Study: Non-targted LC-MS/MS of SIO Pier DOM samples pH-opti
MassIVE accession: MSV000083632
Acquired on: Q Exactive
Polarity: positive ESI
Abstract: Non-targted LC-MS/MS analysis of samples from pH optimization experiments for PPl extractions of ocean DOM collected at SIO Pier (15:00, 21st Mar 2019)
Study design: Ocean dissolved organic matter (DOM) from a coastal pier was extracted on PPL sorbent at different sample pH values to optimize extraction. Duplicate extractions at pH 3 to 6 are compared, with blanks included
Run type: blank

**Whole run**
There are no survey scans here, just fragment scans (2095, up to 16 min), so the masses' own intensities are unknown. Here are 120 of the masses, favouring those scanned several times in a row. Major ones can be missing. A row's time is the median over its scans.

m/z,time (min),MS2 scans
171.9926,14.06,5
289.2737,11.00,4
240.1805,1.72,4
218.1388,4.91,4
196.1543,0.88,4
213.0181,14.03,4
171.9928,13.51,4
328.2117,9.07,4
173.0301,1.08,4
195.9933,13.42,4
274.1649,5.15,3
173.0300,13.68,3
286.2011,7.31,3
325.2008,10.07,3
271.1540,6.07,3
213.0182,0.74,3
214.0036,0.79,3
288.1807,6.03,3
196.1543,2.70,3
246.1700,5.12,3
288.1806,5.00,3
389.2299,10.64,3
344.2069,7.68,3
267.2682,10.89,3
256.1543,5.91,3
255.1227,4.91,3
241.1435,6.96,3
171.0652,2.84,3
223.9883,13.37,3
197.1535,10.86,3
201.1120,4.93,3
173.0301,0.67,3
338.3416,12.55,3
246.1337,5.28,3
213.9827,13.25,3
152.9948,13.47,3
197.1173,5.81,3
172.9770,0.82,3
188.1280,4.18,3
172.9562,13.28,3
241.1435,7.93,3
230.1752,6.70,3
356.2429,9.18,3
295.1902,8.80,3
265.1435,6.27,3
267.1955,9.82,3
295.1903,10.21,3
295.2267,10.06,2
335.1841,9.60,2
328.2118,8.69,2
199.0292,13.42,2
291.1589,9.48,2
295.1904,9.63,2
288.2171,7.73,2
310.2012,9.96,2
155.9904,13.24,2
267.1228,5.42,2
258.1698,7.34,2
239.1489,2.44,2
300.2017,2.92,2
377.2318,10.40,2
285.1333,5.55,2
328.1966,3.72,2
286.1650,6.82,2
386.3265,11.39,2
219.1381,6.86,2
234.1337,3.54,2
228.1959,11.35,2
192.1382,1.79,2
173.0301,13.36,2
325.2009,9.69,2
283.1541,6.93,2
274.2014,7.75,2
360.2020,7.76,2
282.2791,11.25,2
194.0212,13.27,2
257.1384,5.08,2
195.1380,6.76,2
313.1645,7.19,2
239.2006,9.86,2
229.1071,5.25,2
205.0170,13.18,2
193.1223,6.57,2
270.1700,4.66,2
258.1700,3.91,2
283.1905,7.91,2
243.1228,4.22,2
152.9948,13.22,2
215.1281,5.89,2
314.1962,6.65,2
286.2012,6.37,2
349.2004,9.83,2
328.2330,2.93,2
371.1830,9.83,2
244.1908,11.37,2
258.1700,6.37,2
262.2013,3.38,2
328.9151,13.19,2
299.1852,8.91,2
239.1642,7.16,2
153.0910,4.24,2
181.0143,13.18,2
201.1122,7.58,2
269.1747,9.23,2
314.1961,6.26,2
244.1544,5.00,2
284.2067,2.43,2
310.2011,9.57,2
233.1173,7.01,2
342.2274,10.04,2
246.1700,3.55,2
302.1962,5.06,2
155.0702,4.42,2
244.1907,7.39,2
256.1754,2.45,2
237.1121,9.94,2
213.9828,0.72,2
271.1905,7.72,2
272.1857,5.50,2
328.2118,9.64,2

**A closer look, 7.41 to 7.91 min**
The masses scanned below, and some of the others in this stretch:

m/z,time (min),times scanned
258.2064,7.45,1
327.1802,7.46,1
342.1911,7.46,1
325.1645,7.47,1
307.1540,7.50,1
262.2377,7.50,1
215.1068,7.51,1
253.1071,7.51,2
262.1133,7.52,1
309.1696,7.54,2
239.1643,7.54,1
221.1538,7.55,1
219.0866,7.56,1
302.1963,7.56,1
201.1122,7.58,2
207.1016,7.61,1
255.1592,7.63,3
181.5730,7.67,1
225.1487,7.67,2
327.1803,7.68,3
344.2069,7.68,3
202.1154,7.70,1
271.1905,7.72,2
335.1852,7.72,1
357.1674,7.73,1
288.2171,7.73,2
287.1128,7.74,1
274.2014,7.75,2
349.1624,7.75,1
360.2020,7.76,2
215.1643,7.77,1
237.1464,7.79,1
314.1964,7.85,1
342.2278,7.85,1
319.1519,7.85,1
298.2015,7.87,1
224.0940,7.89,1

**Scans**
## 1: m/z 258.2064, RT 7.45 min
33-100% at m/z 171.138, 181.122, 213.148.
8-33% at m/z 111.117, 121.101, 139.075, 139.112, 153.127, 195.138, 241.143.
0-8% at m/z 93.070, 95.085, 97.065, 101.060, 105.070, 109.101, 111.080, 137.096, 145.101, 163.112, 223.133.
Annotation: Composition C14H28NO3+; not identified further. (p = 0.98).
Peak assignments: 213.148 C12H21O3+ (C2H7N lost) | 195.138 C12H19O2+ | 181.122 C11H17O2+ | 171.138 C10H19O2+ (C4H9NO lost) | 163.112 C11H15O+ | 153.127 C10H17O+ | 139.112 C9H15O+ | 139.075 C8H11O2+ | 121.101 C9H13+ | 111.117 C8H15+ | 111.080 C7H11O+

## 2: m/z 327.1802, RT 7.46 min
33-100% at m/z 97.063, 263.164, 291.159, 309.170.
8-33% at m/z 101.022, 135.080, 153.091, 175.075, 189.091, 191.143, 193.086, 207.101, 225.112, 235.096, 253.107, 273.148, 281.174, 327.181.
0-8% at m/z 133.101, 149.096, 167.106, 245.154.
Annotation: Composition C17H27O6+; not identified further. (p = 0.99).
Peak assignments: 327.181 C17H27O6+ precursor | 309.170 C17H25O5+ (H2O lost) | 291.159 C17H23O4+ (2 H2O lost) | 281.174 C16H25O4+ (CH2O2 lost) | 273.148 C17H21O3+ (3 H2O lost) | 263.164 C16H23O3+ (CH2O2 + H2O lost) | 253.107 C13H17O5+ (C4H10O lost) | 245.154 C16H21O2+ | 225.112 C12H17O4+ | 207.101 C12H15O3+ | 193.086 C11H13O3+ | 191.143 C13H19O+ | 175.075 C11H11O2+ | 167.106 C10H15O2+ | 153.091 C9H13O2+ | 149.096 C10H13O+ | 135.080 C9H11O+ | 133.101 C10H13+

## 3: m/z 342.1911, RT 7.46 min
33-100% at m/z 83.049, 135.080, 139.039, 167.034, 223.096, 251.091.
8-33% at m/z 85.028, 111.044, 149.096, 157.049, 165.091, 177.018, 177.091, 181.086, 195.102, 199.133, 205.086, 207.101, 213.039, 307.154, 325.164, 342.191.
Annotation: Likely formula C17H24O6 ([M+NH4]+, ion C17H28NO6+). (p = 0.95).
Peak assignments: 342.191 C17H28NO6+ precursor | 325.164 C17H25O6+ (NH3 lost) | 307.154 C17H23O5+ (H2O + NH3 lost) | 223.096 C12H15O4+ | 213.039 C9H9O6+ | 207.101 C12H15O3+ | 199.133 C11H19O3+ | 195.102 C11H15O3+ | 181.086 C10H13O3+ | 177.091 C11H13O2+ | 177.018 C9H5O4+ | 167.034 C8H7O4+ | 165.091 C10H13O2+ | 157.049 C7H9O4+ | 149.096 C10H13O+ | 139.039 C7H7O3+ | 135.080 C9H11O+ | 111.044 C6H7O2+ | 85.028 C4H5O2+ | 83.049 C5H7O+

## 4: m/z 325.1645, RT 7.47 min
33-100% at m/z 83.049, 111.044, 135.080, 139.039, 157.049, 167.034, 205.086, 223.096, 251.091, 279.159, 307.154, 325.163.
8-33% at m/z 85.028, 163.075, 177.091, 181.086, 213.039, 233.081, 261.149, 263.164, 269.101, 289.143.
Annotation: Appears at about the same time as scan 3, and together they fit one molecule, C17H24O6, as [M+NH4]+ there and [M+H]+ here. That would make the ion C17H25O6+.
Peak assignments: 325.163 C17H25O6+ precursor | 307.154 C17H23O5+ (H2O lost) | 289.143 C17H21O4+ (2 H2O lost) | 279.159 C16H23O4+ (CH2O2 lost) | 269.101 C13H17O6+ (C4H8 lost) | 263.164 C16H23O3+ (CH2O3 lost) | 261.149 C16H21O3+ (CH2O2 + H2O lost) | 251.091 C13H15O5+ (C4H10O lost) | 223.096 C12H15O4+ | 213.039 C9H9O6+ | 205.086 C12H13O3+ | 181.086 C10H13O3+ | 177.091 C11H13O2+ | 167.034 C8H7O4+ | 163.075 C10H11O2+ | 157.049 C7H9O4+ | 139.039 C7H7O3+ | 135.080 C9H11O+ | 111.044 C6H7O2+ | 85.028 C4H5O2+ | 83.049 C5H7O+

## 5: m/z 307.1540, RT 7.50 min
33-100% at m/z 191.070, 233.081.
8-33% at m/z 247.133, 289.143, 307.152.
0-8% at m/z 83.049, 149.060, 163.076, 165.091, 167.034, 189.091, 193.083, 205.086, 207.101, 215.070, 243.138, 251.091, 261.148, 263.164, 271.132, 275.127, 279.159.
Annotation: Comes out with scan 3, and together they fit one molecule, C17H24O6, as [M+NH4]+ there and [M+H-H2O]+ here. That would make the ion C17H23O5+.
Peak assignments: 307.152 C17H23O5+ precursor | 289.143 C17H21O4+ (H2O lost) | 263.164 C16H23O3+ (CO2 lost) | 261.148 C16H21O3+ (CH2O2 lost) | 251.091 C13H15O5+ (C4H8 lost) | 247.133 C15H19O3+ (C2H4O2 lost) | 233.081 C13H13O4+ (C4H10O lost) | 207.101 C12H15O3+ | 205.086 C12H13O3+ | 191.070 C11H11O3+ | 165.091 C10H13O2+ | 83.049 C5H7O+

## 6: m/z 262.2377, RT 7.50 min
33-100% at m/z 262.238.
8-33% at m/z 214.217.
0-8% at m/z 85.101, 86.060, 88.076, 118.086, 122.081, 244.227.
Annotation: Likely formula C14H31NO3 ([M+H]+, ion C14H32NO3+). (p = 0.82).
Structure candidates for C14H31NO3 [M+H]+, most likely first: N,N-bis(2-hydroxyethyl)decan-1-amine oxide, CCCCCCCCCC[N+]([O-])(CCO)CCO (35%) | none of these (65%)
Peak assignments: 262.238 C14H32NO3+ precursor | 244.227 C14H30NO2+ (H2O lost) | 214.217 C13H28NO+ (CH4O2 lost) | 122.081 C4H12NO3+ | 118.086 C5H12NO2+ | 88.076 C4H10NO+

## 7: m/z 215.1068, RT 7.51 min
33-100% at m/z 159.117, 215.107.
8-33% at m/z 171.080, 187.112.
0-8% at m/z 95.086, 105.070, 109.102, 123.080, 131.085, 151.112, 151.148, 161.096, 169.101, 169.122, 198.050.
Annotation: Composition C14H15O2+; not identified further. (p = 1.00).
Peak assignments: 215.107 C14H15O2+ precursor | 187.112 C13H15O+ (CO lost) | 171.080 C12H11O+ (C2H4O lost) | 169.101 C13H13+ (CH2O2 lost) | 159.117 C12H15+ (C2O2 lost) | 131.085 C10H11+ (C4H4O2 lost) | 95.086 C7H11+

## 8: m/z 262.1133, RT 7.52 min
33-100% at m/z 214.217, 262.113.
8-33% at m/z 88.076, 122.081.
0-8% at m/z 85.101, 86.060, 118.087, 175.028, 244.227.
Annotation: Fragments with one fitting formula: 122.081 C4H12NO3+. Formula: undetermined. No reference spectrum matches.

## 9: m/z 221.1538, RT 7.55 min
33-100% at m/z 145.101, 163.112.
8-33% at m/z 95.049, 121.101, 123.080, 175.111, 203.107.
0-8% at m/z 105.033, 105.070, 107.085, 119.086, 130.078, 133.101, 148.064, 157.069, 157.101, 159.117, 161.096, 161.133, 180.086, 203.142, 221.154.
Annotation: Composition C14H21O2+; not identified further. (p = 1.00).
Peak assignments: 221.154 C14H21O2+ precursor | 203.142 C14H19O+ (H2O lost) | 175.111 C12H15O+ (C2H6O lost) | 163.112 C11H15O+ (C3H6O lost) | 161.133 C12H17+ (C2H4O2 lost) | 145.101 C11H13+ (C3H8O2 lost) | 121.101 C9H13+ | 107.085 C8H11+ | 105.070 C8H9+ | 95.049 C6H7O+

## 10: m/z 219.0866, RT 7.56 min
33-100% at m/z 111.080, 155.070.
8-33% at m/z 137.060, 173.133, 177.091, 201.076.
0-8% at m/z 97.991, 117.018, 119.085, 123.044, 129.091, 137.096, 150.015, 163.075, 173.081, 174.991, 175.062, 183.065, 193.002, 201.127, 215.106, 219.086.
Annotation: Tentative composition C9H15O6+. (p = 0.83).
Peak assignments: 219.086 C9H15O6+ precursor | 201.076 C9H13O5+ (H2O lost) | 183.065 C9H11O4+ (2 H2O lost) | 155.070 C8H11O3+ (CH2O2 + H2O lost) | 137.060 C8H9O2+ | 111.080 C7H11O+

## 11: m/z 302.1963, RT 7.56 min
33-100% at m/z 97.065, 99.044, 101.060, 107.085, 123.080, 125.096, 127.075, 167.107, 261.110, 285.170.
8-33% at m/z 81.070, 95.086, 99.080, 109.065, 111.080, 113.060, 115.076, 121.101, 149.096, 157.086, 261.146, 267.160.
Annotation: Composition C15H28NO5+; not identified further. (p = 0.98).
Peak assignments: 285.170 C15H25O5+ (NH3 lost) | 167.107 C10H15O2+ | 157.086 C8H13O3+ | 149.096 C10H13O+ | 127.075 C7H11O2+ | 125.096 C8H13O+ | 121.101 C9H13+ | 115.076 C6H11O2+ | 113.060 C6H9O2+ | 111.080 C7H11O+ | 109.065 C7H9O+ | 107.085 C8H11+ | 101.060 C5H9O2+ | 99.080 C6H11O+ | 99.044 C5H7O2+ | 97.065 C6H9O+ | 95.086 C7H11+ | 81.070 C6H9+

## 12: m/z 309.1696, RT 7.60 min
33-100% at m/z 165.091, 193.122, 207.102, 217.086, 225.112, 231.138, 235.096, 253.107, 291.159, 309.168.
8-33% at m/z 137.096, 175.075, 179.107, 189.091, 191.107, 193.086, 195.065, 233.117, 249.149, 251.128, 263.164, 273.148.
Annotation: Composition C17H25O5+; not identified further. (p = 0.99).
Peak assignments: 309.168 C17H25O5+ precursor | 291.159 C17H23O4+ (H2O lost) | 273.148 C17H21O3+ (2 H2O lost) | 263.164 C16H23O3+ (CH2O2 lost) | 253.107 C13H17O5+ (C4H8 lost) | 251.128 C14H19O4+ (C3H6O lost) | 249.149 C15H21O3+ (C2H4O2 lost) | 235.096 C13H15O4+ (C4H10O lost) | 233.117 C14H17O3+ (C3H8O2 lost) | 231.138 C15H19O2+ (C2H6O3 lost) | 225.112 C12H17O4+ (C5H8O lost) | 207.102 C12H15O3+ | 195.065 C10H11O4+ | 193.122 C12H17O2+ | 193.086 C11H13O3+ | 191.107 C12H15O2+ | 189.091 C12H13O2+ | 179.107 C11H15O2+ | 175.075 C11H11O2+ | 165.091 C10H13O2+ | 137.096 C9H13O+

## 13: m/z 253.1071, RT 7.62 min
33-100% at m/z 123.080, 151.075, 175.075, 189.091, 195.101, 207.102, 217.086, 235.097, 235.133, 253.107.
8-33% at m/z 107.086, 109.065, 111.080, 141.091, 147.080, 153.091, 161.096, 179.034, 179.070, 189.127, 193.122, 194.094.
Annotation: Composition C13H17O5+; not identified further. (p = 0.99).
Peak assignments: 253.107 C13H17O5+ precursor | 235.097 C13H15O4+ (H2O lost) | 217.086 C13H13O3+ (2 H2O lost) | 207.102 C12H15O3+ (CH2O2 lost) | 195.101 C11H15O3+ (C2H2O2 lost) | 194.094 C11H14O3+• | 189.091 C12H13O2+ (CH2O2 + H2O lost) | 179.070 C10H11O3+ (C3H6O2 lost) | 179.034 C9H7O4+ (C4H10O lost) | 175.075 C11H11O2+ (C2H6O3 lost) | 161.096 C11H13O+ (C2H4O4 lost) | 153.091 C9H13O2+ | 151.075 C9H11O2+ | 147.080 C10H11O+ | 141.091 C8H13O2+ | 111.080 C7H11O+ | 109.065 C7H9O+ | 107.086 C8H11+

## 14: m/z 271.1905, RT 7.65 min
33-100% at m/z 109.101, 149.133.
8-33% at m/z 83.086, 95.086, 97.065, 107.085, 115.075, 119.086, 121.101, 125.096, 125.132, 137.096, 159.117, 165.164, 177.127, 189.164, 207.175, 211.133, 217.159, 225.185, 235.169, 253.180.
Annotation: Composition C15H27O4+; not identified further. (p = 1.00).
Peak assignments: 253.180 C15H25O3+ (H2O lost) | 235.169 C15H23O2+ (2 H2O lost) | 225.185 C14H25O2+ (CH2O2 lost) | 217.159 C15H21O+ (3 H2O lost) | 211.133 C12H19O3+ (C3H8O lost) | 207.175 C14H23O+ (CH2O2 + H2O lost) | 189.164 C14H21+ | 177.127 C12H17O+ | 165.164 C12H21+ | 159.117 C12H15+ | 149.133 C11H17+ | 137.096 C9H13O+ | 125.132 C9H17+ | 125.096 C8H13O+ | 121.101 C9H13+ | 119.086 C9H11+ | 115.075 C6H11O2+ | 109.101 C8H13+ | 107.085 C8H11+ | 97.065 C6H9O+ | 95.086 C7H11+ | 83.086 C6H11+

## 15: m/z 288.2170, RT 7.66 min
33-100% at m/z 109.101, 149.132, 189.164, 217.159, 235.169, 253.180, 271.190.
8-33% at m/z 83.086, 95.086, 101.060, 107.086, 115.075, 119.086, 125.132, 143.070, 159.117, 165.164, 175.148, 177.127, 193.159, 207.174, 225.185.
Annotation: Likely formula C15H26O4 ([M+NH4]+, ion C15H30NO4+). (p = 0.98).
Peak assignments: 271.190 C15H27O4+ (NH3 lost) | 253.180 C15H25O3+ (H2O + NH3 lost) | 235.169 C15H23O2+ (2 H2O + NH3 lost) | 225.185 C14H25O2+ (CH5NO2 lost) | 217.159 C15H21O+ | 207.174 C14H23O+ | 193.159 C13H21O+ | 189.164 C14H21+ | 177.127 C12H17O+ | 175.148 C13H19+ | 165.164 C12H21+ | 159.117 C12H15+ | 149.132 C11H17+ | 143.070 C7H11O3+ | 125.132 C9H17+ | 119.086 C9H11+ | 115.075 C6H11O2+ | 109.101 C8H13+ | 107.086 C8H11+ | 101.060 C5H9O2+ | 95.086 C7H11+ | 83.086 C6H11+

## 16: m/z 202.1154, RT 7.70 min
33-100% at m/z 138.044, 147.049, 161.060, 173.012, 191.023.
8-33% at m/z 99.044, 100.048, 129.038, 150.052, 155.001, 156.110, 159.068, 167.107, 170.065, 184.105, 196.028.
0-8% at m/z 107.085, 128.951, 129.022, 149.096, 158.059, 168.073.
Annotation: Composition C10H17O4+; not identified further. The selected precursor is its M+1 isotope peak.

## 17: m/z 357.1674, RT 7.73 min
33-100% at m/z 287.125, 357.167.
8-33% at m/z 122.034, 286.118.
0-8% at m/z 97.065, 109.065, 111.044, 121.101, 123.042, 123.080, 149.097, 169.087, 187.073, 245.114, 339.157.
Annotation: Tentative composition C19H26NaO5+. (p = 0.57).
Peak assignments: 357.167 C19H26NaO5+ precursor | 339.157 C19H24NaO4+ (H2O lost) | 287.125 C15H20NaO4+ (C4H6O lost) | 286.118 C15H19NaO4+• | 123.042 C5H8NaO2+

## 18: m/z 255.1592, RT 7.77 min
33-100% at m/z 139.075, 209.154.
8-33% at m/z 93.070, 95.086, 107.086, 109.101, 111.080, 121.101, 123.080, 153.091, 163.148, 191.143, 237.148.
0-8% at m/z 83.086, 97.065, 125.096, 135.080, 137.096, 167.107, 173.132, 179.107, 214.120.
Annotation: Composition C14H23O4+; not identified further. (p = 1.00).
Peak assignments: 237.148 C14H21O3+ (H2O lost) | 209.154 C13H21O2+ (CH2O2 lost) | 191.143 C13H19O+ (CH2O2 + H2O lost) | 179.107 C11H15O2+ (C3H8O2 lost) | 173.132 C13H17+ | 167.107 C10H15O2+ (C4H8O2 lost) | 163.148 C12H19+ (C2H4O4 lost) | 153.091 C9H13O2+ | 139.075 C8H11O2+ | 137.096 C9H13O+ | 135.080 C9H11O+ | 125.096 C8H13O+ | 121.101 C9H13+ | 111.080 C7H11O+ | 109.101 C8H13+ | 107.086 C8H11+ | 97.065 C6H9O+ | 95.086 C7H11+ | 93.070 C7H9+ | 83.086 C6H11+

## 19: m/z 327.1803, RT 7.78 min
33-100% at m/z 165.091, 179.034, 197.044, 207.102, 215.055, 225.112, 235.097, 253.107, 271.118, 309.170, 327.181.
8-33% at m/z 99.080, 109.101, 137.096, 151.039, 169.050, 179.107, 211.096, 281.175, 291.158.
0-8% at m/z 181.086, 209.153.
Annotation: Composition C17H27O6+; not identified further. (p = 0.98).
Peak assignments: 327.181 C17H27O6+ precursor | 309.170 C17H25O5+ (H2O lost) | 291.158 C17H23O4+ (2 H2O lost) | 281.175 C16H25O4+ (CH2O2 lost) | 271.118 C13H19O6+ (C4H8 lost) | 253.107 C13H17O5+ (C4H10O lost) | 225.112 C12H17O4+ | 215.055 C9H11O6+ | 211.096 C11H15O4+ | 209.153 C13H21O2+ | 207.102 C12H15O3+ | 197.044 C9H9O5+ | 181.086 C10H13O3+ | 179.107 C11H15O2+ | 179.034 C9H7O4+ | 169.050 C8H9O4+ | 165.091 C10H13O2+ | 151.039 C8H7O3+ | 137.096 C9H13O+ | 109.101 C8H13+ | 99.080 C6H11O+

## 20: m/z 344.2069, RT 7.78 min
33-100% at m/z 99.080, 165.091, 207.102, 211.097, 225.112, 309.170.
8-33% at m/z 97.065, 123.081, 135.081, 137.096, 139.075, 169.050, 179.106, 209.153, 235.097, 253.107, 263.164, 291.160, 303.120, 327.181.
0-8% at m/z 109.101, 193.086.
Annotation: Likely formula C17H26O6 ([M+NH4]+, ion C17H30NO6+). (p = 0.98).
Peak assignments: 327.181 C17H27O6+ (NH3 lost) | 309.170 C17H25O5+ (H2O + NH3 lost) | 263.164 C16H23O3+ | 225.112 C12H17O4+ | 211.097 C11H15O4+ | 209.153 C13H21O2+ | 179.106 C11H15O2+ | 169.050 C8H9O4+ | 165.091 C10H13O2+ | 139.075 C8H11O2+ | 137.096 C9H13O+ | 135.081 C9H11O+ | 109.101 C8H13+ | 99.080 C6H11O+ | 97.065 C6H9O+

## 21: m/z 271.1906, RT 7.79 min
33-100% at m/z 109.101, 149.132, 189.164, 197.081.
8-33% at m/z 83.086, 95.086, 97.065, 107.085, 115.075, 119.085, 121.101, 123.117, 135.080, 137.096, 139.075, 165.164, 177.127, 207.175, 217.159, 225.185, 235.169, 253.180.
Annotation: Elutes with scan 15, and together they fit one molecule, C15H26O4, as [M+NH4]+ there and [M+H]+ here. The ion is then C15H27O4+.
Peak assignments: 253.180 C15H25O3+ (H2O lost) | 235.169 C15H23O2+ (2 H2O lost) | 225.185 C14H25O2+ (CH2O2 lost) | 217.159 C15H21O+ (3 H2O lost) | 207.175 C14H23O+ (CH2O2 + H2O lost) | 189.164 C14H21+ | 177.127 C12H17O+ | 165.164 C12H21+ | 149.132 C11H17+ | 139.075 C8H11O2+ | 137.096 C9H13O+ | 135.080 C9H11O+ | 123.117 C9H15+ | 121.101 C9H13+ | 119.085 C9H11+ | 115.075 C6H11O2+ | 109.101 C8H13+ | 107.085 C8H11+ | 97.065 C6H9O+ | 95.086 C7H11+ | 83.086 C6H11+

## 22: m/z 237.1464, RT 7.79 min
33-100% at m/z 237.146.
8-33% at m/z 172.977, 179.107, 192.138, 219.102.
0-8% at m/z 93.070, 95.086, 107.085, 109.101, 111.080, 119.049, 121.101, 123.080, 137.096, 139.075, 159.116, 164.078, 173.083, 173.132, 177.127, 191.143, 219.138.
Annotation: Composition C12H22NaO3+; not identified further. This ion alone may not settle the call.

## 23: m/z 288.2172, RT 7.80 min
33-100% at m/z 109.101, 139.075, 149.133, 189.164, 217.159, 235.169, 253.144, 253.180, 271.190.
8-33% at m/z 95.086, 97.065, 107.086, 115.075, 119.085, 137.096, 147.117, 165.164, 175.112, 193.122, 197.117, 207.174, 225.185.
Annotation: Likely formula C15H26O4 ([M+NH4]+, ion C15H30NO4+). (p = 0.95).
Peak assignments: 271.190 C15H27O4+ (NH3 lost) | 253.180 C15H25O3+ (H2O + NH3 lost) | 235.169 C15H23O2+ (2 H2O + NH3 lost) | 225.185 C14H25O2+ (CH5NO2 lost) | 217.159 C15H21O+ | 207.174 C14H23O+ | 193.122 C12H17O2+ | 189.164 C14H21+ | 175.112 C12H15O+ | 165.164 C12H21+ | 149.133 C11H17+ | 147.117 C11H15+ | 139.075 C8H11O2+ | 137.096 C9H13O+ | 119.085 C9H11+ | 115.075 C6H11O2+ | 109.101 C8H13+ | 107.086 C8H11+ | 97.065 C6H9O+ | 95.086 C7H11+

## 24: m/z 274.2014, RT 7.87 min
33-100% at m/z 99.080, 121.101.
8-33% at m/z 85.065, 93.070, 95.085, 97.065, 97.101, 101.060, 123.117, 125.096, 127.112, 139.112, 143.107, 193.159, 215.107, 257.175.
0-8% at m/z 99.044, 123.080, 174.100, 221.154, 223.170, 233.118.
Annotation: Composition C14H28NO4+; not identified further. (p = 0.98).
Peak assignments: 257.175 C14H25O4+ (NH3 lost) | 221.154 C14H21O2+ (2 H2O + NH3 lost) | 193.159 C13H21O+ | 143.107 C8H15O2+ | 139.112 C9H15O+ | 127.112 C8H15O+ | 125.096 C8H13O+ | 123.117 C9H15+ | 121.101 C9H13+ | 101.060 C5H9O2+ | 99.080 C6H11O+ | 99.044 C5H7O2+ | 97.101 C7H13+ | 97.065 C6H9O+ | 95.085 C7H11+ | 93.070 C7H9+ | 85.065 C5H9O+

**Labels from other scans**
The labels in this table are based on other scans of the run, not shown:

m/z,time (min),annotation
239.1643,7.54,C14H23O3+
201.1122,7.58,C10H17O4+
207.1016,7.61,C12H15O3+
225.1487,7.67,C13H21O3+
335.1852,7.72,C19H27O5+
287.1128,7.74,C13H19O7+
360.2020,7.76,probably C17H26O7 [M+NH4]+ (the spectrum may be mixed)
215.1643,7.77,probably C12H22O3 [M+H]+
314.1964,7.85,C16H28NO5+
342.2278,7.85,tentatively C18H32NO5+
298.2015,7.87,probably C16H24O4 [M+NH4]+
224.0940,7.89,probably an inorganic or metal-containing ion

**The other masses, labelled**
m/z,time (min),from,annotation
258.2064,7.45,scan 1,C14H28NO3+
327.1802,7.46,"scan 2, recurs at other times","C17H27O6+ (perhaps background, or a peak's tail)"
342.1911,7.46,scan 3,probably C17H24O6 [M+NH4]+
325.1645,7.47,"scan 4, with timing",probably [M+H]+ of the molecule that gives 342.1911 (C17H24O6)
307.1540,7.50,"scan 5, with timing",probably [M+H-H2O]+ of the molecule that gives 342.1911 (C17H24O6)
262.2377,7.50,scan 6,probably C14H31NO3 [M+H]+
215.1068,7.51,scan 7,C14H15O2+
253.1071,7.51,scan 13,C13H17O5+
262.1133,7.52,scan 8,not assigned
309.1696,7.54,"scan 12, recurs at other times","C17H25O5+ (perhaps background, or a peak's tail)"
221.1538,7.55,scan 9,C14H21O2+
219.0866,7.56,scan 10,tentatively C9H15O6+
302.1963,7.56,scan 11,C15H28NO5+
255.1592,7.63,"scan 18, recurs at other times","C14H23O4+ (perhaps background, or a peak's tail)"
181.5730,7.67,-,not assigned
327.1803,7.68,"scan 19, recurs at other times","C17H27O6+ (perhaps background, or a peak's tail)"
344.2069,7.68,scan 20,probably C17H26O6 [M+NH4]+
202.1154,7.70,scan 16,perhaps an isotope peak of C10H17O4+
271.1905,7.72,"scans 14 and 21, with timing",probably [M+H]+ of the molecule that gives 288.2171 (C15H26O4)
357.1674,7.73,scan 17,tentatively C19H26NaO5+
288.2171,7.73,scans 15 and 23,probably C15H26O4 [M+NH4]+
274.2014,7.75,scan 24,C14H28NO4+
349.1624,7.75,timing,probably [M+Na]+ of the molecule that gives 344.2069 (C17H26O6)
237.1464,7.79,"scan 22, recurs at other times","probably C12H22NaO3+ (perhaps background, or a peak's tail)"
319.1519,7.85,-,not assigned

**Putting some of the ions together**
- At 7.46 min, 3 masses probably come from one molecule, C17H24O6: 342.1911 [M+NH4]+, 325.1645 [M+H]+ and 307.1540 [M+H-H2O]+.
- At 7.68 min, 2 masses probably come from one molecule, C17H26O6: 344.2069 [M+NH4]+ and 349.1624 [M+Na]+.
- At 7.73 min, 2 masses probably come from one molecule, C15H26O4: 288.2171 [M+NH4]+ and 271.1905 [M+H]+.